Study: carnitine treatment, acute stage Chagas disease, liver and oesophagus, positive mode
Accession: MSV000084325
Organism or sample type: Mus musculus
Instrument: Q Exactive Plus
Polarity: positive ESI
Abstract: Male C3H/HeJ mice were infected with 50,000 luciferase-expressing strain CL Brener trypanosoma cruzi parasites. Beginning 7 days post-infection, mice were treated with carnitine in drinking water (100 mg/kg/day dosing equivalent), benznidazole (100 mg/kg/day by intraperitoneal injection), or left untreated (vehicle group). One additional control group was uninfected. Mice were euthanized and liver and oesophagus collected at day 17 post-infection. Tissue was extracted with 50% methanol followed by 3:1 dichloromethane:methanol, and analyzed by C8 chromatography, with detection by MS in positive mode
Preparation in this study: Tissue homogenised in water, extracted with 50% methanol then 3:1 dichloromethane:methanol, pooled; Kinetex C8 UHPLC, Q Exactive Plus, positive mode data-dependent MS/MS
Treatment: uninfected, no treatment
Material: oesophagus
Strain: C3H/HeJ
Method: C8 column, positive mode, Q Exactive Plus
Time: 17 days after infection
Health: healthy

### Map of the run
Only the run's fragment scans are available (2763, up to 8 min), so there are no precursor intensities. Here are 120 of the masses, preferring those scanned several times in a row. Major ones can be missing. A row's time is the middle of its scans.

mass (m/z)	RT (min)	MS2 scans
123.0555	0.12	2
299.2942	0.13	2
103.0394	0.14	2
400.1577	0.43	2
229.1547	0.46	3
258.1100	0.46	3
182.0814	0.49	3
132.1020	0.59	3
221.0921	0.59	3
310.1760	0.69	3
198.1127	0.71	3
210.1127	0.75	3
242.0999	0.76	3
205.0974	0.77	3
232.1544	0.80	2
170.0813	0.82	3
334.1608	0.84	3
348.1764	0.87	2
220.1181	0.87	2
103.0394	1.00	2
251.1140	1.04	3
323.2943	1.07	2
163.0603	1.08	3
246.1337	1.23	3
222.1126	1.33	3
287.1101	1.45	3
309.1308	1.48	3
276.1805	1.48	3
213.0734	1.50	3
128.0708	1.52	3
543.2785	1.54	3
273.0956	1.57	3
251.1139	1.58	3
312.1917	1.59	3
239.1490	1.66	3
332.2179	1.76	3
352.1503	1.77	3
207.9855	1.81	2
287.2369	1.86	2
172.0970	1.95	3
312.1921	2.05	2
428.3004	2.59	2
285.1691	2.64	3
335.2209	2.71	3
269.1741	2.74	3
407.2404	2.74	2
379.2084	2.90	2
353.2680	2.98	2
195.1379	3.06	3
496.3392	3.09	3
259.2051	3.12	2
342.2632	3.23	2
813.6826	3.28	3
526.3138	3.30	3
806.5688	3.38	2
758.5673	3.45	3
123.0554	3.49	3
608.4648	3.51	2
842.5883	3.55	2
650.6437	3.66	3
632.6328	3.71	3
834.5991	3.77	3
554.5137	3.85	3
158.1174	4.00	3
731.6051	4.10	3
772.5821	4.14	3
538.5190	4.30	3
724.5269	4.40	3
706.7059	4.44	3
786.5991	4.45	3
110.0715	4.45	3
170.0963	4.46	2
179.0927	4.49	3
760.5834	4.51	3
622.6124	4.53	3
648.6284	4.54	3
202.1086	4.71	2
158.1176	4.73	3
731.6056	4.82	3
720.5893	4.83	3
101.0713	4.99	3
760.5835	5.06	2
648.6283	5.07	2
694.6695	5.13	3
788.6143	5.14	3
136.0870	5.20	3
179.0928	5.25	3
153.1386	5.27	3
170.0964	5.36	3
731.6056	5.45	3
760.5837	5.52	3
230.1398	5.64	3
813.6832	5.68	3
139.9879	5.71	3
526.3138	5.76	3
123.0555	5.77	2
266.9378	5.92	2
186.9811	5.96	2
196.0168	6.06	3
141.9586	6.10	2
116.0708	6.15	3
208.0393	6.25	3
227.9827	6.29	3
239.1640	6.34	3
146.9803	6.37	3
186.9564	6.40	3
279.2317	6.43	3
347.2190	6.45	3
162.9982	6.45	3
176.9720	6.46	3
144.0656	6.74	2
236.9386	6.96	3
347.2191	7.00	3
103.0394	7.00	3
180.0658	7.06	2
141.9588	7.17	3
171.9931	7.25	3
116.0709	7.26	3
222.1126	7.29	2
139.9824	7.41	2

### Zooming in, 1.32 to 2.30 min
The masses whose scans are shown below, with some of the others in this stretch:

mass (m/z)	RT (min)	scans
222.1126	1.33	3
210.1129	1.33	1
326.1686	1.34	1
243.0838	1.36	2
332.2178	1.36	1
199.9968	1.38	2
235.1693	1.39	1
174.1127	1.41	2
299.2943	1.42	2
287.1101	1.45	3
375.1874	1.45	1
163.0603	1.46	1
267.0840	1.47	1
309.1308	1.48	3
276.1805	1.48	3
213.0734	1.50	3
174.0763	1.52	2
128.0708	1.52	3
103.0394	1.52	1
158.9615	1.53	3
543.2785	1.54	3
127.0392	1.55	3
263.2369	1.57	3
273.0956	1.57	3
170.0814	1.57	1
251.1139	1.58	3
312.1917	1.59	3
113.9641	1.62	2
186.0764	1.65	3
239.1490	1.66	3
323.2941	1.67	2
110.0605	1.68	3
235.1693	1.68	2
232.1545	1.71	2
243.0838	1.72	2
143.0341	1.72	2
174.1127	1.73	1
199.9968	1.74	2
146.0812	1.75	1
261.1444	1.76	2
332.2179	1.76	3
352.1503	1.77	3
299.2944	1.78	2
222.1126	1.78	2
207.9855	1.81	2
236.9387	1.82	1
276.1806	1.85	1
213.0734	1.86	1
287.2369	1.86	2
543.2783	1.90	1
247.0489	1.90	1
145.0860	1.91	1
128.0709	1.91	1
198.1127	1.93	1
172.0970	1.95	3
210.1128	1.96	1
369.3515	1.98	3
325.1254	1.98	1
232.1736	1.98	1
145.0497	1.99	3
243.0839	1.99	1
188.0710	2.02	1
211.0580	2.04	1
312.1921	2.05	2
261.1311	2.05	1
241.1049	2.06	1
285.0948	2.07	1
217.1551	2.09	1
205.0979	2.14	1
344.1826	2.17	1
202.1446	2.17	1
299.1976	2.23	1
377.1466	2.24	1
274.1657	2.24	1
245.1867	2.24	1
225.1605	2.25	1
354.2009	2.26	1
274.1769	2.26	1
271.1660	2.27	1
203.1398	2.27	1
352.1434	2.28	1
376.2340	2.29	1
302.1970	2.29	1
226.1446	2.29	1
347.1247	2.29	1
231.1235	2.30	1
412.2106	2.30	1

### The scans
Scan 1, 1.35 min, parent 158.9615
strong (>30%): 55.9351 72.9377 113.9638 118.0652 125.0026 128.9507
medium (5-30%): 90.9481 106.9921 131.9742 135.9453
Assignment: Likely salt cluster ion.

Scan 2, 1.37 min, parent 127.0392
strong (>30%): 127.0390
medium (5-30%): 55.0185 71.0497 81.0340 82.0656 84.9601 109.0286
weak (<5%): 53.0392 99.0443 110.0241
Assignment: Best ion formula, uncertain: C6H7O3+.

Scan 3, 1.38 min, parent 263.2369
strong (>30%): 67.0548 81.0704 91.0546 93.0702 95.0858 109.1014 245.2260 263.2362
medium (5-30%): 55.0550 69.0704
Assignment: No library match. Formula: undetermined. Fragments with one fitting formula: 109.1014 C8H13+, 95.0858 C7H11+, 93.0702 C7H9+, 91.0546 C7H7+, 81.0704 C6H9+, 69.0704 C5H9+, 67.0548 C5H7+, 55.0550 C4H7+. Often a marker: 91.0546 (benzyl or tropylium); isomers are possible.

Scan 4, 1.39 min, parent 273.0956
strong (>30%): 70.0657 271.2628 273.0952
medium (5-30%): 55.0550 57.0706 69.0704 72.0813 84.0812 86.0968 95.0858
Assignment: Best ion formula, uncertain: C11H14N4NaO3+. Another ion of the same compound would help confirm this.
Peak assignments: m/z 55.0550 C4H7+ | m/z 57.0706 C4H9+ | m/z 69.0704 C5H9+ | m/z 70.0657 C4H8N+ | m/z 72.0813 C4H10N+ | m/z 84.0812 C5H10N+ | m/z 86.0968 C5H12N+ | m/z 95.0858 C7H11+ | m/z 273.0952 C11H14N4NaO3+ (precursor)

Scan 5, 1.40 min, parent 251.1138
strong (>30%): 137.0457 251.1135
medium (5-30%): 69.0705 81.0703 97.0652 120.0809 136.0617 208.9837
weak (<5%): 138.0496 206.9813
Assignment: Ion C11H15N4O3+, likely [M+H]+ of C11H14N4O3; structure open.
Peak assignments: m/z 69.0705 C5H9+ | m/z 81.0703 C6H9+ | m/z 97.0652 C6H9O+ | m/z 120.0809 C8H10N+ | m/z 137.0457 C5H5N4O+ | m/z 251.1135 C11H15N4O3+ (precursor)

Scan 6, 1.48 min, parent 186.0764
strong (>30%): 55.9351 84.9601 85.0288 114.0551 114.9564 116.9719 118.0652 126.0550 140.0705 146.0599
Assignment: Best ion formula, uncertain: C8H12NO4+.

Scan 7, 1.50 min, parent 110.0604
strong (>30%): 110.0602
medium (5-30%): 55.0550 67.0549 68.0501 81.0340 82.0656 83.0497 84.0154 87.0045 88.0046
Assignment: Best ion formula, uncertain: C6H8NO+. A better scan would help confirm this.
Peak assignments: m/z 55.0550 C4H7+ (C2HNO lost) | m/z 67.0549 C5H7+ (HNCO lost) | m/z 68.0501 C4H6N+ (C2H2O lost) | m/z 81.0340 C5H5O+ (CH3N lost) | m/z 82.0656 C5H8N+ (CO lost) | m/z 83.0497 C5H7O+ (HCN lost) | m/z 110.0602 C6H8NO+ (precursor)

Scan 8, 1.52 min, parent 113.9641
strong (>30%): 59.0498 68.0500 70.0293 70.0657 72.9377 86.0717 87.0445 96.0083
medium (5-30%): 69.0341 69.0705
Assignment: Likely iron adduct ion: FeC2H4NO+. A better scan would help confirm this.

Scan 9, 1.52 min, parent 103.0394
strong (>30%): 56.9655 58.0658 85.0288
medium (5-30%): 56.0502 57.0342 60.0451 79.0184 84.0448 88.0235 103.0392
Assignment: Ion C4H7O3+, likely [M+H]+ of C4H6O3; structure open.

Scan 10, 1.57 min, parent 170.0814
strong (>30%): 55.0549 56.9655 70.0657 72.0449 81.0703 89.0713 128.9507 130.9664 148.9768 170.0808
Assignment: Best ion formula, uncertain: C8H12NO3+. A better scan would help confirm this.
Peak assignments: m/z 55.0549 C4H7+ | m/z 70.0657 C4H8N+ | m/z 72.0449 C3H6NO+ (C5H6O2 lost) | m/z 81.0703 C6H9+ (C2H3NO3 lost) | m/z 170.0808 C8H12NO3+ (precursor)

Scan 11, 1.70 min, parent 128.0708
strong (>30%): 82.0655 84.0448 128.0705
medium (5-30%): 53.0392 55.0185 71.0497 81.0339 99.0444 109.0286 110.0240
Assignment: Ion formula C6H10NO2+; adduct and structure open.
Peak assignments: m/z 53.0392 C4H5+ (C2H5NO2 lost) | m/z 55.0185 C3H3O+ (C3H7NO lost) | m/z 71.0497 C4H7O+ (C2H3NO lost) | m/z 81.0339 C5H5O+ (CH5NO lost) | m/z 82.0655 C5H8N+ (CH2O2 lost) | m/z 84.0448 C4H6NO+ (C2H4O lost) | m/z 99.0444 C5H7O2+ (CH3N lost) | m/z 128.0705 C6H10NO2+ (precursor)

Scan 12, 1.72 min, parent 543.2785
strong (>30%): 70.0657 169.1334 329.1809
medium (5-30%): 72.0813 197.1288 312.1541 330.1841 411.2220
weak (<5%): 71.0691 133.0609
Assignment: Ion C23H39N6O9+, likely [M+H]+ of C23H38N6O9; structure open. Class: Polypeptides.
Possible structures for C23H38N6O9 [M+H]+ (probability): 20% CC(C)C(N)C(=O)NC(CC(=O)O)C(=O)N1CCCC1C(=O)NC(C(=O)NC(CC(N)=O)C(=O)O)C(C)C (in silico) | 80% none of these
Peak assignments: m/z 70.0657 C4H8N+ | m/z 72.0813 C4H10N+ | m/z 133.0609 C4H9N2O3+ | m/z 169.1334 C9H17N2O+ | m/z 197.1288 C10H17N2O2+ | m/z 329.1809 C13H29O9+

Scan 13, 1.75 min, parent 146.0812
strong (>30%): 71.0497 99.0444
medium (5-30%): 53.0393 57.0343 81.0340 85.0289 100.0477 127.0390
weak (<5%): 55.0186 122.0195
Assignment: Ion formula C6H12NO3+; adduct and structure open.
Peak assignments: m/z 53.0393 C4H5+ (C2H7NO3 lost) | m/z 55.0186 C3H3O+ (C3H9NO2 lost) | m/z 57.0343 C3H5O+ (C3H7NO2 lost) | m/z 71.0497 C4H7O+ (C2H5NO2 lost) | m/z 81.0340 C5H5O+ | m/z 85.0289 C4H5O2+ (C2H7NO lost) | m/z 99.0444 C5H7O2+ (CH5NO lost)

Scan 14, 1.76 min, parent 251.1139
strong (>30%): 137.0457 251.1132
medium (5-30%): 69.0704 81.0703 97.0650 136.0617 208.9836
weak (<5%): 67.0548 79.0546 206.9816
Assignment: Ion C11H15N4O3+, likely [M+H]+ of C11H14N4O3; structure open.
Peak assignments: m/z 67.0548 C5H7+ | m/z 69.0704 C5H9+ | m/z 79.0546 C6H7+ | m/z 81.0703 C6H9+ | m/z 97.0650 C6H9O+ | m/z 137.0457 C5H5N4O+ | m/z 251.1132 C11H15N4O3+ (precursor)

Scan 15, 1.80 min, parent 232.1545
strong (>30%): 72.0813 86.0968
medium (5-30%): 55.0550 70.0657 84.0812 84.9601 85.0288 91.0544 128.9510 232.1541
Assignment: Ion formula C11H22NO4+; adduct and structure open. Class: Fatty Acyls.
Peak assignments: m/z 55.0550 C4H7+ | m/z 70.0657 C4H8N+ | m/z 72.0813 C4H10N+ | m/z 84.0812 C5H10N+ | m/z 85.0288 C4H5O2+ | m/z 86.0968 C5H12N+ | m/z 91.0544 C7H7+ | m/z 232.1541 C11H22NO4+ (precursor)

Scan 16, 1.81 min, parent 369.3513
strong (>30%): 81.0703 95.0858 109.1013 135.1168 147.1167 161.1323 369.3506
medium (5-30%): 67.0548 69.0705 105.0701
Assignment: Ion formula C27H45+; adduct and structure open. Class: Steroids and steroid derivatives.
Peak assignments: m/z 67.0548 C5H7+ | m/z 69.0705 C5H9+ | m/z 81.0703 C6H9+ | m/z 95.0858 C7H11+ | m/z 105.0701 C8H9+ | m/z 109.1013 C8H13+ | m/z 135.1168 C10H15+ | m/z 147.1167 C11H15+ | m/z 161.1323 C12H17+ | m/z 369.3506 C27H45+ (precursor)

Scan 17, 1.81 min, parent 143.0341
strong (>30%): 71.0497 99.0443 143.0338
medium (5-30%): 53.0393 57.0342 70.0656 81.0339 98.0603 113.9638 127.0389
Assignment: Ion formula C6H7O4+; adduct and structure open.
Peak assignments: m/z 53.0393 C4H5+ (C2H2O4 lost) | m/z 57.0342 C3H5O+ (C3H2O3 lost) | m/z 71.0497 C4H7O+ (C2O3 lost) | m/z 81.0339 C5H5O+ (CH2O3 lost) | m/z 99.0443 C5H7O2+ (CO2 lost) | m/z 143.0338 C6H7O4+ (precursor)

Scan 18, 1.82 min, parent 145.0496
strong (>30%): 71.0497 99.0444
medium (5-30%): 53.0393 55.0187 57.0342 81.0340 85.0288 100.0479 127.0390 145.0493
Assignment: Ion formula C6H9O4+; adduct and structure open.
Peak assignments: m/z 53.0393 C4H5+ (C2H4O4 lost) | m/z 55.0187 C3H3O+ (C3H6O3 lost) | m/z 57.0342 C3H5O+ (C3H4O3 lost) | m/z 71.0497 C4H7O+ (C2H2O3 lost) | m/z 81.0340 C5H5O+ (CH2O2 + H2O lost) | m/z 85.0288 C4H5O2+ (C2H4O2 lost) | m/z 99.0444 C5H7O2+ (CH2O2 lost) | m/z 127.0390 C6H7O3+ (H2O lost) | m/z 145.0493 C6H9O4+ (precursor)

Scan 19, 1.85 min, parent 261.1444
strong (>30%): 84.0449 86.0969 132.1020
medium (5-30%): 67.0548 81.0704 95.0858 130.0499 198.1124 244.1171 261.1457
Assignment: Level 3: C11H20N2O5 | [M+H]+ | gamma-Glutamylleucine or isomer | CC(C)CC(NC(=O)CCC(N)C(=O)O)C(=O)O. Belongs to Organic acids and derivatives / Carboxylic acids and derivatives.
Peak assignments: m/z 84.0449 C4H6NO+ | m/z 86.0969 C5H12N+ | m/z 130.0499 C5H8NO3+ | m/z 132.1020 C6H14NO2+ | m/z 198.1124 C10H16NO3+ (CH5NO2 lost) | m/z 261.1457 C11H21N2O5+ (precursor)

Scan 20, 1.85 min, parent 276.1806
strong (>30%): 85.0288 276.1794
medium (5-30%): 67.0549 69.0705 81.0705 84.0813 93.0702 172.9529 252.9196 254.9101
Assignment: acylcarnitine; CAR 6:0;O; C13H25NO5; [M+H]+.
Peak assignments: m/z 67.0549 C5H7+ | m/z 69.0705 C5H9+ | m/z 81.0705 C6H9+ | m/z 84.0813 C5H10N+ | m/z 85.0288 C4H5O2+ | m/z 93.0702 C7H9+ | m/z 276.1794 C13H26NO5+ (precursor)

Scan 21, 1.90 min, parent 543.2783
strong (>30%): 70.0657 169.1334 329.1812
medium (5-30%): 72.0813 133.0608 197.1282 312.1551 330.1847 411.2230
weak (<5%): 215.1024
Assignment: Ion C23H39N6O9+, likely [M+H]+ of C23H38N6O9; structure open. Class: Polypeptides.
Possible structures for C23H38N6O9 [M+H]+ (probability): 20% CC(C)C(N)C(=O)NC(CC(=O)O)C(=O)N1CCCC1C(=O)NC(C(=O)NC(CC(N)=O)C(=O)O)C(C)C (in silico) | 80% none of these
Peak assignments: m/z 70.0657 C4H8N+ | m/z 72.0813 C4H10N+ | m/z 133.0608 C4H9N2O3+ | m/z 169.1334 C9H17N2O+ | m/z 197.1282 C10H17N2O2+ | m/z 215.1024 C9H15N2O4+ | m/z 312.1551 C14H22N3O5+ | m/z 329.1812 C13H29O9+ | m/z 411.2230 C19H31N4O6+

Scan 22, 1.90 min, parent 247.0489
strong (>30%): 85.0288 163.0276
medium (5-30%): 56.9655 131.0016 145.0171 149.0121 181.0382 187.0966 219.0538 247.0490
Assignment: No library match. Formula: undetermined. Neutral losses: CO to 219.0538. Fragments with one fitting formula: 85.0288 C4H5O2+.

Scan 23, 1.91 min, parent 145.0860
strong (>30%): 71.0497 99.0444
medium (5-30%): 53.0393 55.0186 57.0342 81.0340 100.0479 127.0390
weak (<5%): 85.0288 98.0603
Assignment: Ion C7H13O3+, likely [M+H]+ of C7H12O3; structure open.
Peak assignments: m/z 53.0393 C4H5+ (C3H8O3 lost) | m/z 55.0186 C3H3O+ (C4H10O2 lost) | m/z 57.0342 C3H5O+ (C4H8O2 lost) | m/z 71.0497 C4H7O+ (C3H6O2 lost) | m/z 81.0340 C5H5O+ | m/z 85.0288 C4H5O2+ (C3H8O lost) | m/z 99.0444 C5H7O2+ (C2H6O lost)

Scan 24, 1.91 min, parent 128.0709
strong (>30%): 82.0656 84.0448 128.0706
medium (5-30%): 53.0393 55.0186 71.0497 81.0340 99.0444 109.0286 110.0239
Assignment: Ion formula C6H10NO2+; adduct and structure open.
Peak assignments: m/z 53.0393 C4H5+ (C2H5NO2 lost) | m/z 55.0186 C3H3O+ (C3H7NO lost) | m/z 71.0497 C4H7O+ (C2H3NO lost) | m/z 81.0340 C5H5O+ (CH5NO lost) | m/z 82.0656 C5H8N+ (CH2O2 lost) | m/z 84.0448 C4H6NO+ (C2H4O lost) | m/z 99.0444 C5H7O2+ (CH3N lost) | m/z 128.0706 C6H10NO2+ (precursor)

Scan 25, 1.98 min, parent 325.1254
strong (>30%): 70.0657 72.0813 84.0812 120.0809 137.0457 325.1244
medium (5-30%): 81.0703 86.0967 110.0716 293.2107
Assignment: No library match. Formula candidates: C12H17N6O5+, score 0.59. Top candidate: [M+H]+ of C12H16N6O5. Under C12H17N6O5+: peaks explained: 120.0809 C8H10N+, 110.0716 C5H8N3+, 86.0967 C5H12N+, 84.0812 C5H10N+, 81.0703 C6H9+, 72.0813 C4H10N+, 70.0657 C4H8N+.

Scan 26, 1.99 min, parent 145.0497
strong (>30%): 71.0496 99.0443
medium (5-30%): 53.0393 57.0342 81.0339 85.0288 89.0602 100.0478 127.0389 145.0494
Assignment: Ion formula C6H9O4+; adduct and structure open.
Peak assignments: m/z 53.0393 C4H5+ (C2H4O4 lost) | m/z 57.0342 C3H5O+ (C3H4O3 lost) | m/z 71.0496 C4H7O+ (C2H2O3 lost) | m/z 81.0339 C5H5O+ (CH2O2 + H2O lost) | m/z 85.0288 C4H5O2+ (C2H4O2 lost) | m/z 89.0602 C4H9O2+ (C2O2 lost) | m/z 99.0443 C5H7O2+ (CH2O2 lost) | m/z 127.0389 C6H7O3+ (H2O lost) | m/z 145.0494 C6H9O4+ (precursor)

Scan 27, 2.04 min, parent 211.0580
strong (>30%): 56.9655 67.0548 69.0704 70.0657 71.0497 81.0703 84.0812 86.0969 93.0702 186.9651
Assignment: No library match. Formula: undetermined. Fragments with one fitting formula: 81.0703 C6H9+, 71.0497 C4H7O+, 69.0704 C5H9+, 67.0548 C5H7+.

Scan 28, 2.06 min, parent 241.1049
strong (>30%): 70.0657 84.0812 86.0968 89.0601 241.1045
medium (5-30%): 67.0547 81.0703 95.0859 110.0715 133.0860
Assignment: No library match. Formula candidates: C8H13N6O3+, score 0.34. Fragments with one fitting formula: 110.0715 C5H8N3+, 95.0859 C7H11+, 89.0601 C4H9O2+, 86.0968 C5H12N+, 84.0812 C5H10N+, 81.0703 C6H9+, 70.0657 C4H8N+, 67.0547 C5H7+. Often a marker: 110.0715 (histidine immonium), 89.0601 (polyethylene glycol unit), 86.0968 (leucine or isoleucine immonium); isomers are possible.

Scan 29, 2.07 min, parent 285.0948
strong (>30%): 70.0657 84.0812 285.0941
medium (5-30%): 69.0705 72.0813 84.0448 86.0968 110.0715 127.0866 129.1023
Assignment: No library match. Formula: undetermined. Fragments with one fitting formula: 110.0715 C5H8N3+, 84.0812 C5H10N+, 84.0448 C4H6NO+, 72.0813 C4H10N+, 70.0657 C4H8N+, 69.0705 C5H9+. Often a marker: 110.0715 (histidine immonium), 84.0812 (lysine or pipecolate immonium), 84.0448 (glutamate or glutamine fragment); isomers are possible.

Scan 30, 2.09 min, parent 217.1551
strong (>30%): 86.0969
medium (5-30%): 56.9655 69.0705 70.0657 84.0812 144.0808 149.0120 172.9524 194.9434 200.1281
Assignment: Ion C10H21N2O3+, likely [M+H]+ of C10H20N2O3; structure open. Class: Carboxylic acids and derivatives. A better scan would help confirm this.
Peak assignments: m/z 69.0705 C5H9+ | m/z 70.0657 C4H8N+ | m/z 84.0812 C5H10N+ | m/z 86.0969 C5H12N+ | m/z 200.1281 C10H18NO3+ (NH3 lost)

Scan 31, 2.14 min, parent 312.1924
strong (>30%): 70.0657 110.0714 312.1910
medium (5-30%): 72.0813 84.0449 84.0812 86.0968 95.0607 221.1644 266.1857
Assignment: C15H26N3O4+ fits the precursor's mass; [M+H]+ of C15H25N3O4. Structure not assigned.
Peak assignments: m/z 70.0657 C4H8N+ | m/z 72.0813 C4H10N+ | m/z 84.0449 C4H6NO+ | m/z 84.0812 C5H10N+ | m/z 86.0968 C5H12N+ | m/z 95.0607 C5H7N2+ | m/z 110.0714 C5H8N3+ | m/z 221.1644 C13H21N2O+ (C2H5NO3 lost) | m/z 266.1857 C14H24N3O2+ (CH2O2 lost) | m/z 312.1910 C15H26N3O4+ (precursor)

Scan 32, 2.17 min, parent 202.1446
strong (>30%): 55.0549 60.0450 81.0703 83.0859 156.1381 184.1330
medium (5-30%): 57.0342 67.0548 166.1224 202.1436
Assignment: Best ion formula, uncertain: C10H20NO3+. Another ion of the same compound would help confirm this.
Peak assignments: m/z 55.0549 C4H7+ | m/z 57.0342 C3H5O+ | m/z 60.0450 C2H6NO+ | m/z 67.0548 C5H7+ | m/z 81.0703 C6H9+ | m/z 83.0859 C6H11+ | m/z 156.1381 C9H18NO+ (CH2O2 lost) | m/z 166.1224 C10H16NO+ (2 H2O lost) | m/z 184.1330 C10H18NO2+ (H2O lost) | m/z 202.1436 C10H20NO3+ (precursor)

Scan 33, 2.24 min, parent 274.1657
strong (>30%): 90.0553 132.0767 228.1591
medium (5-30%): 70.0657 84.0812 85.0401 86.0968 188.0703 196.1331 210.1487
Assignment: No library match. Formula: undetermined. Fragments with one fitting formula: 90.0553 C3H8NO2+, 86.0968 C5H12N+, 85.0401 C3H5N2O+, 84.0812 C5H10N+, 70.0657 C4H8N+.

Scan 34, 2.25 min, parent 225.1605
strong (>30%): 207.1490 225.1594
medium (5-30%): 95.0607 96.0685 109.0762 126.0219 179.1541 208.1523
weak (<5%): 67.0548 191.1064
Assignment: Ion C12H21N2O2+, likely [M+H]+ of C12H20N2O2; structure open.
Peak assignments: m/z 67.0548 C5H7+ | m/z 95.0607 C5H7N2+ | m/z 109.0762 C6H9N2+ | m/z 179.1541 C11H19N2+ (CH2O2 lost) | m/z 207.1490 C12H19N2O+ (H2O lost) | m/z 225.1594 C12H21N2O2+ (precursor)

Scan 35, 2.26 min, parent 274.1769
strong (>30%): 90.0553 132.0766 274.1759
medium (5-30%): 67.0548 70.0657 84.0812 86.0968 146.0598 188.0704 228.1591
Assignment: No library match. Formula: undetermined. Fragments with one fitting formula: 90.0553 C3H8NO2+, 86.0968 C5H12N+, 84.0812 C5H10N+, 70.0657 C4H8N+, 67.0548 C5H7+. Often a marker: 86.0968 (leucine or isoleucine immonium), 84.0812 (lysine or pipecolate immonium), 70.0657 (proline immonium); isomers are possible.

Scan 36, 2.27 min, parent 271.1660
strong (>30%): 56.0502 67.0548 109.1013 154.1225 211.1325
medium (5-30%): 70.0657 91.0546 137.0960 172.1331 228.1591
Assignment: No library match. Formula candidates: C13H23N2O4+, score 0.15. Fragments with one fitting formula: 109.1013 C8H13+, 91.0546 C7H7+, 70.0657 C4H8N+, 67.0548 C5H7+, 56.0502 C3H6N+. Often a marker: 91.0546 (benzyl or tropylium), 70.0657 (proline immonium); isomers are possible.

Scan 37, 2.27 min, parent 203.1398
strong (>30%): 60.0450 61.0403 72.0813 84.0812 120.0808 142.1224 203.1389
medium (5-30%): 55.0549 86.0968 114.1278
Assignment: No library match. Formula: undetermined. Fragments with one fitting formula: 114.1278 C7H16N+, 86.0968 C5H12N+, 84.0812 C5H10N+, 72.0813 C4H10N+, 60.0450 C2H6NO+, 55.0549 C4H7+. Often a marker: 86.0968 (leucine or isoleucine immonium), 84.0812 (lysine or pipecolate immonium); isomers are possible.

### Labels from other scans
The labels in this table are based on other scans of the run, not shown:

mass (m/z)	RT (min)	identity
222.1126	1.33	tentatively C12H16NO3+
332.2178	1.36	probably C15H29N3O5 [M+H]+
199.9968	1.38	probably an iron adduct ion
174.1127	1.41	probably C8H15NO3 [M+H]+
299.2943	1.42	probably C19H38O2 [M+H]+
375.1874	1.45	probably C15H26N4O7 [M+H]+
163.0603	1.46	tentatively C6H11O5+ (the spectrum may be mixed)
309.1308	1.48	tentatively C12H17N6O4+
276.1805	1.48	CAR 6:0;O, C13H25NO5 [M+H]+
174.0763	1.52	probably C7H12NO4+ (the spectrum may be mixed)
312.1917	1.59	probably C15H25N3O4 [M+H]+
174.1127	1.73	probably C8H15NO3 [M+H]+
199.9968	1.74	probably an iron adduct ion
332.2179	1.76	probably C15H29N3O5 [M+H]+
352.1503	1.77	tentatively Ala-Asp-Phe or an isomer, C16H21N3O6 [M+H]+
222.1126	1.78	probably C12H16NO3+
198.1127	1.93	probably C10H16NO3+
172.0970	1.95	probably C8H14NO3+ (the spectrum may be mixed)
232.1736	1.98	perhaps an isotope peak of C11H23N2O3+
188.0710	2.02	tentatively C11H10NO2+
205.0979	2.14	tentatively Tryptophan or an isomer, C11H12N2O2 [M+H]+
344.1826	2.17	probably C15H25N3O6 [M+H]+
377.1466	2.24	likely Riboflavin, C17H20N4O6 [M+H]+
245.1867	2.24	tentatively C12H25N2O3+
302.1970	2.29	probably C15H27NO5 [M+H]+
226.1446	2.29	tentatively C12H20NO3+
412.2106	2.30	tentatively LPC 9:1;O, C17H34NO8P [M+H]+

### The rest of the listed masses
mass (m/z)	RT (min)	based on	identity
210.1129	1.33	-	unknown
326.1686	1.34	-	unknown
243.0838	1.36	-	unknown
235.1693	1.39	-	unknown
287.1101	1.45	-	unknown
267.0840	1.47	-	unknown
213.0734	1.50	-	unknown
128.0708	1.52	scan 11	C6H10NO2+
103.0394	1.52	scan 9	probably C4H6O3 [M+H]+
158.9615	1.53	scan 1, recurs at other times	probably a salt cluster ion (perhaps background, or a peak's tail)
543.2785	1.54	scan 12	probably C23H38N6O9 [M+H]+
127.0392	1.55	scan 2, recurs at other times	tentatively C6H7O3+ (perhaps background, or a peak's tail)
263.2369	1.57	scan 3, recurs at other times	unknown (perhaps background, or a peak's tail)
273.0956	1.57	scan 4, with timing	probably [M+Na]+ of the molecule that gives 251.1139 (C11H14N4O3)
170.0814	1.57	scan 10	tentatively C8H12NO3+
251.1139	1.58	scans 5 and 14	probably C11H14N4O3 [M+H]+
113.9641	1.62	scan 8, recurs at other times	probably an iron adduct ion (perhaps background, or a peak's tail)
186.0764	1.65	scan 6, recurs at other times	tentatively C8H12NO4+ (perhaps background, or a peak's tail)
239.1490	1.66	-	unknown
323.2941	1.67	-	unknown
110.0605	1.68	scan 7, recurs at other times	tentatively C6H8NO+ (perhaps background, or a peak's tail)
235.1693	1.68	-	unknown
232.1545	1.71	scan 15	C11H22NO4+
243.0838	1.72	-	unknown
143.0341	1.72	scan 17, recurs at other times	C6H7O4+ (perhaps background, or a peak's tail)
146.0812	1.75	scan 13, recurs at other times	C6H12NO3+ (perhaps background, or a peak's tail)
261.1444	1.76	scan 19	tentatively gamma-Glutamylleucine or an isomer, C11H20N2O5 [M+H]+
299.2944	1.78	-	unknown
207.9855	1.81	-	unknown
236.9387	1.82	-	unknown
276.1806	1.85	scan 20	CAR 6:0;O, C13H25NO5 [M+H]+
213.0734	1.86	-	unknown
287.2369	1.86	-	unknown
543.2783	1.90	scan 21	probably C23H38N6O9 [M+H]+
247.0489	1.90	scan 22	unknown
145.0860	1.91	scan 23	probably C7H12O3 [M+H]+
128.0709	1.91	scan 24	C6H10NO2+
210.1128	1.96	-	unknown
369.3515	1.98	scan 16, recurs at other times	C27H45+ (perhaps background, or a peak's tail)
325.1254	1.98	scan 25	unknown
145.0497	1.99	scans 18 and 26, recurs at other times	C6H9O4+ (perhaps background, or a peak's tail)
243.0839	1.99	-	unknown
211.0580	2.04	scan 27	unknown
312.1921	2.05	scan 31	probably C15H25N3O4 [M+H]+
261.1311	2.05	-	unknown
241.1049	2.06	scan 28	unknown
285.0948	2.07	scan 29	unknown
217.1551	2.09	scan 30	probably C10H20N2O3 [M+H]+
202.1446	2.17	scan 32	tentatively C10H20NO3+
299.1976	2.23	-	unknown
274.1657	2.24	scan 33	unknown
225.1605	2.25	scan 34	probably C12H20N2O2 [M+H]+
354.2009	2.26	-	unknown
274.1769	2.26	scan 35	unknown
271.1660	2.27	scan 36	unknown
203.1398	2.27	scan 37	unknown
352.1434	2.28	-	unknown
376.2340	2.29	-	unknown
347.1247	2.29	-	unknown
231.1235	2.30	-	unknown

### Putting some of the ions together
- At 1.58 min, 2 masses probably come from one molecule, C11H14N4O3: 251.1139 [M+H]+ and 273.0956 [M+Na]+.